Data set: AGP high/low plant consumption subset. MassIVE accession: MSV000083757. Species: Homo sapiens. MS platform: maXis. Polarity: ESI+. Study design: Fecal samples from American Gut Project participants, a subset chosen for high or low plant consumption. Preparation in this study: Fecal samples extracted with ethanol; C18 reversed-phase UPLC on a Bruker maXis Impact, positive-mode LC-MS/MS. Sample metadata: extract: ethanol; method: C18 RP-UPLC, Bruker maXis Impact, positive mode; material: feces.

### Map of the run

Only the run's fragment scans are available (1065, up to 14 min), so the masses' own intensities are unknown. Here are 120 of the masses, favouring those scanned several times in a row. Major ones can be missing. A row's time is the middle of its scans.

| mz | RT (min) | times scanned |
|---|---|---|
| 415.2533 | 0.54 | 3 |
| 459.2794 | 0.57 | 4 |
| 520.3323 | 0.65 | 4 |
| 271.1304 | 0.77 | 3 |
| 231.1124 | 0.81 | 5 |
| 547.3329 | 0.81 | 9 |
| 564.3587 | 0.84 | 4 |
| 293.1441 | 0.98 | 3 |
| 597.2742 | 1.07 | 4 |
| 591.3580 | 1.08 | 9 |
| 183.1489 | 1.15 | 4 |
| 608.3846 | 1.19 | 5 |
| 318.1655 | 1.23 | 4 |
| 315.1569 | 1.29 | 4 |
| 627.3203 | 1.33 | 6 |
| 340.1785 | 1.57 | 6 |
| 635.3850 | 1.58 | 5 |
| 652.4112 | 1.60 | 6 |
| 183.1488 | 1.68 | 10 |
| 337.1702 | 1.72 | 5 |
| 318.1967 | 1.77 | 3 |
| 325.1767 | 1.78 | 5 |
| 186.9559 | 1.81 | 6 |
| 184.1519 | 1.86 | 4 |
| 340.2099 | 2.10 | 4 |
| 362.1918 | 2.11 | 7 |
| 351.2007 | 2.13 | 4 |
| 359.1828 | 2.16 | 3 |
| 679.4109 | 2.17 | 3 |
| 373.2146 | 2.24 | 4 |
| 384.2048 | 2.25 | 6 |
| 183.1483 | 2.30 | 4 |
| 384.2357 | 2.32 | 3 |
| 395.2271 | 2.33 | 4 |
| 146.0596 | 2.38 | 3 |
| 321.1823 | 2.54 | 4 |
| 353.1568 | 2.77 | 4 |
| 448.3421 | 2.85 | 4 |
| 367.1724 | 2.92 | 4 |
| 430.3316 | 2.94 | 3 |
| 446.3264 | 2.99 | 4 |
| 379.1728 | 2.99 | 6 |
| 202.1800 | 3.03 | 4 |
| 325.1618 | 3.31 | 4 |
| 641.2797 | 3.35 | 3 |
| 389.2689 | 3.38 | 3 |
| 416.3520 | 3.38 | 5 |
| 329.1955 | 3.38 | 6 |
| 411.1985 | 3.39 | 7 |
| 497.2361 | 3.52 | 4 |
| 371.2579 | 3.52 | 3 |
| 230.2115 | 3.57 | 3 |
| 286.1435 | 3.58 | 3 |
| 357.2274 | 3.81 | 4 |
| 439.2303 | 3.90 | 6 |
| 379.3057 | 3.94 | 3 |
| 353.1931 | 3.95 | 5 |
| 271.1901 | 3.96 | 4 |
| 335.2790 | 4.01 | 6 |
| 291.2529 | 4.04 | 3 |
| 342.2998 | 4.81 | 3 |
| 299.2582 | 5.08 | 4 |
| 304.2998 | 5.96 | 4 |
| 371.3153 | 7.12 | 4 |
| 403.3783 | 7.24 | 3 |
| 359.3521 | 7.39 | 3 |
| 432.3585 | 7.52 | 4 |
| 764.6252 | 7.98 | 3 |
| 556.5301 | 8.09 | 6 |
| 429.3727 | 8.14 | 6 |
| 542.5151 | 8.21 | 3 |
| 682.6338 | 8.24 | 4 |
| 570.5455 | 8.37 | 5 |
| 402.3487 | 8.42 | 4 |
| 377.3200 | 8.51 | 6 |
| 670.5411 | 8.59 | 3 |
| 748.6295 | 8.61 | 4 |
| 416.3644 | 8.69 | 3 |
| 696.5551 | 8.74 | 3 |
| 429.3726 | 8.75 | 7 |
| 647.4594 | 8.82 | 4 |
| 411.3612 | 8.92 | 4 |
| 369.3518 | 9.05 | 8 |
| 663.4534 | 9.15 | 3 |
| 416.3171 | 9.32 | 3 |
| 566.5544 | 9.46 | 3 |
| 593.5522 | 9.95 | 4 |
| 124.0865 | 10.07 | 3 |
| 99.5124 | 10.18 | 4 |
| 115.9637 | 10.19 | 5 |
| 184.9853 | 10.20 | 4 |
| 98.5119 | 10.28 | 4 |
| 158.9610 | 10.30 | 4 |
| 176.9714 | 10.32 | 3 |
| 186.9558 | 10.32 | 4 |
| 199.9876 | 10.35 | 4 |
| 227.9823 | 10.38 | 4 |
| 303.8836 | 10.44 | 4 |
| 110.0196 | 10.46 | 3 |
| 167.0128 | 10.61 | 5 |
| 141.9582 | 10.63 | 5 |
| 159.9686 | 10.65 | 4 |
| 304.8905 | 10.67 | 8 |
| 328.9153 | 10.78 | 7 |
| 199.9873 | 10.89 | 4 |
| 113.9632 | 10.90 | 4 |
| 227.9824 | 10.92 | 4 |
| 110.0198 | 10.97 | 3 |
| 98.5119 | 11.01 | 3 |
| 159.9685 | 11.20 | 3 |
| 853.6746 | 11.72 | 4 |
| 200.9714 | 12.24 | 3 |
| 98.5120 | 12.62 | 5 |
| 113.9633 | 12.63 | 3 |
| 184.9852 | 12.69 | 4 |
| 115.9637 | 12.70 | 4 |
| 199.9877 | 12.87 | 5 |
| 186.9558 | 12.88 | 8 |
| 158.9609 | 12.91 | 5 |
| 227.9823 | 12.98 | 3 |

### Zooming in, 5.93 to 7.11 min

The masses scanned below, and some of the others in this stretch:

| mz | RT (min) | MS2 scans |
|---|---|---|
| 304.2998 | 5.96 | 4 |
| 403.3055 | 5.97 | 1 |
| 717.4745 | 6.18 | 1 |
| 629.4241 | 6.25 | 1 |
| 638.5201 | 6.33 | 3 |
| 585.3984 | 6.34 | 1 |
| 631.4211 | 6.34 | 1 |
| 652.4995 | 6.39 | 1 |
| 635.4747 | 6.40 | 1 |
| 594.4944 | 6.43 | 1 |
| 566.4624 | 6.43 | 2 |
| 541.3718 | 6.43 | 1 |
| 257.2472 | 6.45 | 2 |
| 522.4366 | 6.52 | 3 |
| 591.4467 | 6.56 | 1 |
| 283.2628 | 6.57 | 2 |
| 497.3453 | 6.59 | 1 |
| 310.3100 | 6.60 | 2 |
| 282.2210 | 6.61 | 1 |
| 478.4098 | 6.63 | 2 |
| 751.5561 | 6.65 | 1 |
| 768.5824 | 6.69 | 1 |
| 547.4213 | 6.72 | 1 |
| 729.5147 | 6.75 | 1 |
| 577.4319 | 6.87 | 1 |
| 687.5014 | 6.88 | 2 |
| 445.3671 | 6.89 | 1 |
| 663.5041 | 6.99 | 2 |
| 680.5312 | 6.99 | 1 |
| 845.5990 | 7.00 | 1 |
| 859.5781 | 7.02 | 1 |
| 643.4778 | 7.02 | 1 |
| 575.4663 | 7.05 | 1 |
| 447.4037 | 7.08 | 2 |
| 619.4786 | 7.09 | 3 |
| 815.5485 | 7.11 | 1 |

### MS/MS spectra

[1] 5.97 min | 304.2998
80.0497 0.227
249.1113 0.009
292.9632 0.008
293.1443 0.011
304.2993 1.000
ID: [M]+ of C21H38N: Cetylpyridinium, CCCCCCCCCCCCCCCC[n+]1ccccc1, or an isomer much like it. Class: Pyridines and derivatives.
Peaks:
80.0497 C5H6N+
304.2993 precursor

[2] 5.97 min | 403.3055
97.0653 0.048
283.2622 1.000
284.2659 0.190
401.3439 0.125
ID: Best ion formula, uncertain: C22H43O6+.
Peaks:
97.0653 C6H9O+
283.2622 C18H35O2+ loss of C4H8O4
Structure candidates for C22H42O6 [M+H]+, most likely first:
0.21 2-[2-(2-hexadecanoyloxyethoxy)ethoxy]acetic acid, CCCCCCCCCCCCCCCC(=O)OCCOCCOCC(=O)O
0.17 Span 40, CCCCCCCCCCCCCCCC(=O)OCC(O)C1OCC(O)C1O
0.62 not listed

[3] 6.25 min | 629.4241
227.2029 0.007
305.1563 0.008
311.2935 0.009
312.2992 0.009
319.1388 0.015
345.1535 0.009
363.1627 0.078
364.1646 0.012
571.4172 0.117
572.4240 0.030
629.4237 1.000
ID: [M+Na]+ of C32H62O10; a weak lead is CCCCCCCCCCCCCCCCCC(=O)OCCOCCOCCOCCOCCOCCOCC(=O)O or something close to it. Class: Carboxylic acids and derivatives.
Peaks:
305.1563 C12H26NaO7+
311.2935 C20H39O2+
319.1388 C14H23O8+
345.1535 C16H25O8+
629.4237 precursor

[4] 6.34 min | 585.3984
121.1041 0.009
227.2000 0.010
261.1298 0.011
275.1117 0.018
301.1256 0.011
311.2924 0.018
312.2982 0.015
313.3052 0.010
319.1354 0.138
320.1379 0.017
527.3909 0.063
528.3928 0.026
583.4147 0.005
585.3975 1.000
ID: [M+Na]+ of C30H58O9; probably CCCCCCCCCCCCCCCCCC(=O)OCCOCCOCCOCCOCCOCC(=O)O or a near isomer. Class: Carboxylic acids and derivatives.
Peaks:
227.2000 C14H27O2+
261.1298 C10H22NaO6+
275.1117 C12H19O7+
301.1256 C12H22NaO7+
311.2924 C20H39O2+
319.1354 C12H24NaO8+
585.3975 precursor

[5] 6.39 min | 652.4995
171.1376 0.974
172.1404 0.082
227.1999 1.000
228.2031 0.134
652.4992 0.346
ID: [M+NH4]+ of C34H66O10; a weak lead is CCCCCCCCCCCC(=O)OCCOCCOCCOCCOCCOCCOCCOC(=O)CCCCCCC or something close to it. Class: Fatty Acyls.
Peaks:
171.1376 C10H19O2+
227.1999 C14H27O2+
652.4992 precursor

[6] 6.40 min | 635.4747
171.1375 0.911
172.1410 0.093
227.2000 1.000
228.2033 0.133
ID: Comes out with scan 5, and together they fit one molecule, C34H66O10, as [M+NH4]+ there and [M+H]+ here. [M+H]+ of C34H66O10; a weak lead is CCCCCCCCCCCC(=O)OCCOCCOCCOCCOCCOCCOCCOC(=O)CCCCCCC or something close to it.
Peaks:
171.1375 C10H19O2+
227.2000 C14H27O2+

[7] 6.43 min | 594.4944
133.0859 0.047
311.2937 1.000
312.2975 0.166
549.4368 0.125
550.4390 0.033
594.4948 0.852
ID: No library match. Formula candidates: C32H68NO8+, score 0.50. Neutral losses: C2H7N to 549.4368.

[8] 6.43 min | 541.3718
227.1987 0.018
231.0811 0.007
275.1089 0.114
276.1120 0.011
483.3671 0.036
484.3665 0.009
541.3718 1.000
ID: [M+Na]+ of C28H54O8; probably CCCCCCCCCCCCCCCCCC(=O)OCCOCCOCCOCCOCC(=O)O or a near isomer.
Peaks:
275.1089 C10H20NaO7+
483.3671 C28H51O6+
541.3718 precursor

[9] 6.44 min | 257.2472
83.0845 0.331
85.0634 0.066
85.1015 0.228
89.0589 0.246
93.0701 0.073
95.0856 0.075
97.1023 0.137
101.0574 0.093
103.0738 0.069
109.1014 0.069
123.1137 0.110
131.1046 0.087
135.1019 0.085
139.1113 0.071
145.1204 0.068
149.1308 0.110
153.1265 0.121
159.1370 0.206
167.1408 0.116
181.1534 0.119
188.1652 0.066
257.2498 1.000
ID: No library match. Formula candidates: C16H33O2+, score 0.83. If right, neutral C16H32O2, [M+H]+. Under C16H33O2+: assigned product ions: 159.1370 C9H19O2+, 139.1113 C9H15O+, 109.1014 C8H13+, 95.0856 C7H11+, 93.0701 C7H9+, 85.1015 C6H13+, 83.0845 C6H11+.

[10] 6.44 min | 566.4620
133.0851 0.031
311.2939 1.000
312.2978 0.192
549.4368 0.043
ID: [M+NH4]+ of C30H60O8; probably CCCCCCCCCCCCCCCCCC(=O)OCCOCCOCCOCCOCCOCCO or a near isomer. Class: Fatty Acyls.
Peaks:
311.2939 C20H39O2+
549.4368 C30H61O8+ loss of NH3

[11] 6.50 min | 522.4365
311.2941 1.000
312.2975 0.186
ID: Ion formula C28H60NO7+; adduct and structure open. Some main peaks are unassigned, so the spectrum may be mixed.

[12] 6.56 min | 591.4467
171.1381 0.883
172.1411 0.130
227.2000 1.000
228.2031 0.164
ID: [M+H]+ of C32H62O9; probably CCCCCCCCCCCC(=O)OCCOCCOCCOCCOCCOCCOC(=O)CCCCCCC or a near isomer.
Peaks:
171.1381 C10H19O2+
227.2000 C14H27O2+

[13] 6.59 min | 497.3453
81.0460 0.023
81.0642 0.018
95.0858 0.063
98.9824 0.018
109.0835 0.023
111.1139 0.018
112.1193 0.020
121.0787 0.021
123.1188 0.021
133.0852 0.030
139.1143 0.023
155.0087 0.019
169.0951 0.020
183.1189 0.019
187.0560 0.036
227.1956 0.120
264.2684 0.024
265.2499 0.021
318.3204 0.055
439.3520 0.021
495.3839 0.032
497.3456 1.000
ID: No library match. Formula: undetermined. Fragments with one fitting formula: 95.0858 C7H11+.

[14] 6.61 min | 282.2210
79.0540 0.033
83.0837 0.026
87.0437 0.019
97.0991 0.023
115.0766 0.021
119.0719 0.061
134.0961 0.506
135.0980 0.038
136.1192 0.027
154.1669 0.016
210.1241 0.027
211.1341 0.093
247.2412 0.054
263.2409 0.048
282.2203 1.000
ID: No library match. Formula candidates: C20H28N+, score 0.85. If right, neutral C20H27N, [M+H]+. Under C20H28N+: assigned product ions: 134.0961 C9H12N+, 79.0540 C6H7+.

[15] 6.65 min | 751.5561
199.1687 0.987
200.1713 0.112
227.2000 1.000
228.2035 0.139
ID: Best ion formula, uncertain: C40H79O12+. Another ion of the same compound would help confirm this.
Peaks:
199.1687 C12H23O2+
227.2000 C14H27O2+

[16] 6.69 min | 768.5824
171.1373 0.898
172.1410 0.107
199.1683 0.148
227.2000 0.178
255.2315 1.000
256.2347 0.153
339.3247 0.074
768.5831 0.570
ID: C40H82NO12+; most likely C40H78O12 as [M+NH4]+. No structure assigned.
Peaks:
171.1373 C10H19O2+
199.1683 C12H23O2+
227.2000 C14H27O2+
255.2315 C16H31O2+
339.3247 C22H43O2+
768.5831 precursor
Structure candidates for C40H78O12 [M+NH4]+, most likely first:
0.22 CCCCCCCCCCCCCC(=O)OCCOCCOCCOCCOCCOCCOCCOCCOCCOC(=O)CCCCCCC (in silico)
0.78 not listed

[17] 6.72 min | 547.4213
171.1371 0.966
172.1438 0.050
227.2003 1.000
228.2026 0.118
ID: [M+H]+ of C30H58O8; a weak lead is CCCCCCCCCCCC(=O)OCCOCCOCCOCCOCCOC(=O)CCCCCCC or something close to it. Class: Glycerolipids.
Peaks:
171.1371 C10H19O2+
227.2003 C14H27O2+

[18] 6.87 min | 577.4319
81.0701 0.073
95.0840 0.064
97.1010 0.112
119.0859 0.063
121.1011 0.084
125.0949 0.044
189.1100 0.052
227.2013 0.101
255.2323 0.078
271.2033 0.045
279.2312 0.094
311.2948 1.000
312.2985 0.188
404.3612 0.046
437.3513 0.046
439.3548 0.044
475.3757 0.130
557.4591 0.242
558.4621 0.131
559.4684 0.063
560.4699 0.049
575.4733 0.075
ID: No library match. Formula: undetermined. Fragments with one fitting formula: 121.1011 C9H13+, 119.0859 C9H11+, 97.1010 C7H13+, 81.0701 C6H9+.

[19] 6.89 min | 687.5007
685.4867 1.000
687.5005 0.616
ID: C36H72NaO10+; most likely C36H72O10 as [M+Na]+. No structure assigned.

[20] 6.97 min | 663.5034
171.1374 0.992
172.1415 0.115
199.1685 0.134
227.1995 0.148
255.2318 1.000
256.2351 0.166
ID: Ion formula C36H71O10+; adduct and structure open. Another ion of the same compound would help confirm this.
Peaks:
171.1374 C10H19O2+
199.1685 C12H23O2+
227.1995 C14H27O2+
255.2318 C16H31O2+

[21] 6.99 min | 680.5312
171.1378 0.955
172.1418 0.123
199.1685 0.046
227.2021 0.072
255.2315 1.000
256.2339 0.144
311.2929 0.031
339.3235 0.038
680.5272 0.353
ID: C36H74NO10+; most likely C36H70O10 as [M+NH4]+. No structure assigned.
Peaks:
171.1378 C10H19O2+
199.1685 C12H23O2+
255.2315 C16H31O2+
680.5272 precursor
Structure candidates for C36H70O10 [M+NH4]+, most likely first:
0.20 CCCCCCCCCCCCCC(=O)OCCOCCOCCOCCOCCOCCOCCOC(=O)CCCCCCC (in silico)
0.80 not listed

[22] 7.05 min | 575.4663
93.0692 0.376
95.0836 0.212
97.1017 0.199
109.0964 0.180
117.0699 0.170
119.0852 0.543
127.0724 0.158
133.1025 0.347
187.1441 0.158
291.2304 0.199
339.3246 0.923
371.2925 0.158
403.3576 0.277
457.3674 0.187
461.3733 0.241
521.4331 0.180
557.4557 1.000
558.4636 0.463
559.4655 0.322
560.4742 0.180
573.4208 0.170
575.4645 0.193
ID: Ion formula C36H63O5+; adduct and structure open.
Peaks:
93.0692 C7H9+
97.1017 C7H13+
117.0699 C9H9+
119.0852 C9H11+
291.2304 C19H31O2+
339.3246 C22H43O2+
371.2925 C25H39O2+
403.3576 C27H47O2+ loss of C9H16O3
457.3674 C30H49O3+ loss of C6H14O2
521.4331 C36H57O2+ loss of 3 H2O
557.4557 C36H61O4+ loss of H2O
558.4636 C36H62O4+•
575.4645 precursor

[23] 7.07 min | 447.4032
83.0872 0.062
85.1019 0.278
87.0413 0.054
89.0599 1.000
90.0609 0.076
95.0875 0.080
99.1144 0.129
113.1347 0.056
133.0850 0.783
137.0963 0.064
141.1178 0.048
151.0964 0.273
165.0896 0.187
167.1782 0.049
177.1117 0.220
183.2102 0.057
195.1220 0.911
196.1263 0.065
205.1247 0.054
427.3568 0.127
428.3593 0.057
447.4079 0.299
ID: C26H55O5+; most likely C26H54O5 as [M+H]+. No structure assigned.
Peaks:
85.1019 C6H13+
137.0963 C9H13O+
151.0964 C6H15O4+
167.1782 C12H23+
183.2102 C13H27+
195.1220 C8H19O5+
Structure candidates for C26H54O5 [M+H]+, most likely first:
0.49 2-[2-[2-(2-octadecoxyethoxy)ethoxy]ethoxy]ethanol, CCCCCCCCCCCCCCCCCCOCCOCCOCCOCCO
0.51 not listed

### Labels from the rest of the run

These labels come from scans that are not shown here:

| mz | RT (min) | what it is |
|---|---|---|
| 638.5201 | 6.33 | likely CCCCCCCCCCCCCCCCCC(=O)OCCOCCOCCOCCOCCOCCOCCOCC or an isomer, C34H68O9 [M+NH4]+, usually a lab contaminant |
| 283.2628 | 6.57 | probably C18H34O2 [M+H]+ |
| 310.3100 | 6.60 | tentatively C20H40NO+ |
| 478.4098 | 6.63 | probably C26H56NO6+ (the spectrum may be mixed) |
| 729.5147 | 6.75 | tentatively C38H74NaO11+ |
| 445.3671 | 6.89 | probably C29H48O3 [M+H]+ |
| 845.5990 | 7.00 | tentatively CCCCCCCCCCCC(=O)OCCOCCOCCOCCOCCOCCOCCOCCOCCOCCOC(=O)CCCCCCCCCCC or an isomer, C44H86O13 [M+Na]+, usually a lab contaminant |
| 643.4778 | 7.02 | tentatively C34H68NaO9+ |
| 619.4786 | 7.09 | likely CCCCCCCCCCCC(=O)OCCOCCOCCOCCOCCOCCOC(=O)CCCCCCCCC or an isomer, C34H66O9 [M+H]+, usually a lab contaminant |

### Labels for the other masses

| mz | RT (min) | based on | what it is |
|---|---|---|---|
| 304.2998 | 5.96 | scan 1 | Cetylpyridinium or an isomer, C21H38N [M]+, usually a lab contaminant |
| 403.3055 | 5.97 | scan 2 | tentatively C22H43O6+ |
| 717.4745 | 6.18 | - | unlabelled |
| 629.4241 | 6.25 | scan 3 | tentatively CCCCCCCCCCCCCCCCCC(=O)OCCOCCOCCOCCOCCOCCOCC(=O)O or an isomer, C32H62O10 [M+Na]+, usually a lab contaminant |
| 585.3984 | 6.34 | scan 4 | likely CCCCCCCCCCCCCCCCCC(=O)OCCOCCOCCOCCOCCOCC(=O)O or an isomer, C30H58O9 [M+Na]+, usually a lab contaminant |
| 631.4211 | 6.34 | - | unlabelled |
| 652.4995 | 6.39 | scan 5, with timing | probably [M+NH4]+ of the molecule that gives 635.4747 (C34H66O10), usually a lab contaminant |
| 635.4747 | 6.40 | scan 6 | tentatively CCCCCCCCCCCC(=O)OCCOCCOCCOCCOCCOCCOCCOC(=O)CCCCCCC or an isomer, C34H66O10 [M+H]+, usually a lab contaminant |
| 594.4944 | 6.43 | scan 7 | unlabelled |
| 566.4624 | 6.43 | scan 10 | likely CCCCCCCCCCCCCCCCCC(=O)OCCOCCOCCOCCOCCOCCO or an isomer, C30H60O8 [M+NH4]+, usually a lab contaminant |
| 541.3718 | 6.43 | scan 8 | likely CCCCCCCCCCCCCCCCCC(=O)OCCOCCOCCOCCOCC(=O)O or an isomer, C28H54O8 [M+Na]+, usually a lab contaminant |
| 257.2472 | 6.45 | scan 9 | unlabelled |
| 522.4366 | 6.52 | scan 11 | probably C28H60NO7+ (the spectrum may be mixed) |
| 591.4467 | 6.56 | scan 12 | likely CCCCCCCCCCCC(=O)OCCOCCOCCOCCOCCOCCOC(=O)CCCCCCC or an isomer, C32H62O9 [M+H]+, usually a lab contaminant |
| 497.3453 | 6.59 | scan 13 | unlabelled |
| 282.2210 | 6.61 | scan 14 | unlabelled |
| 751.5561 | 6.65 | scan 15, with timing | probably [M+H]+ of the molecule that gives 768.5824 (C40H78O12) |
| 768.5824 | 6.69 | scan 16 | probably C40H78O12 [M+NH4]+ |
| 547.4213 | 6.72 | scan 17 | tentatively CCCCCCCCCCCC(=O)OCCOCCOCCOCCOCCOC(=O)CCCCCCC or an isomer, C30H58O8 [M+H]+, usually a lab contaminant |
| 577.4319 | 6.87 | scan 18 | unlabelled |
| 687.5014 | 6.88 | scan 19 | probably C36H72O10 [M+Na]+ |
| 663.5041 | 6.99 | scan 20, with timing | probably [M+H]+ of the molecule that gives 680.5312 (C36H70O10) |
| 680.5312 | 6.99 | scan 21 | probably C36H70O10 [M+NH4]+ |
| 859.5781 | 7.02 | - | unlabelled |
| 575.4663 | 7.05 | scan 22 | C36H63O5+ |
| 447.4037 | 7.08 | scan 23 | probably C26H54O5 [M+H]+ |
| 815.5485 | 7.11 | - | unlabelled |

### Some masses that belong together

- At 6.40 min, 2 masses probably come from one molecule, tentatively CCCCCCCCCCCC(=O)OCCOCCOCCOCCOCCOCCOCCOC(=O)CCCCCCC or an isomer (C34H66O10), usually a lab contaminant: 635.4747 [M+H]+ and 652.4995 [M+NH4]+.
- At 6.69 min, 2 masses probably come from one molecule, C40H78O12: 768.5824 [M+NH4]+ and 751.5561 [M+H]+.
- At 6.99 min, 2 masses probably come from one molecule, C36H70O10: 680.5312 [M+NH4]+ and 663.5041 [M+H]+.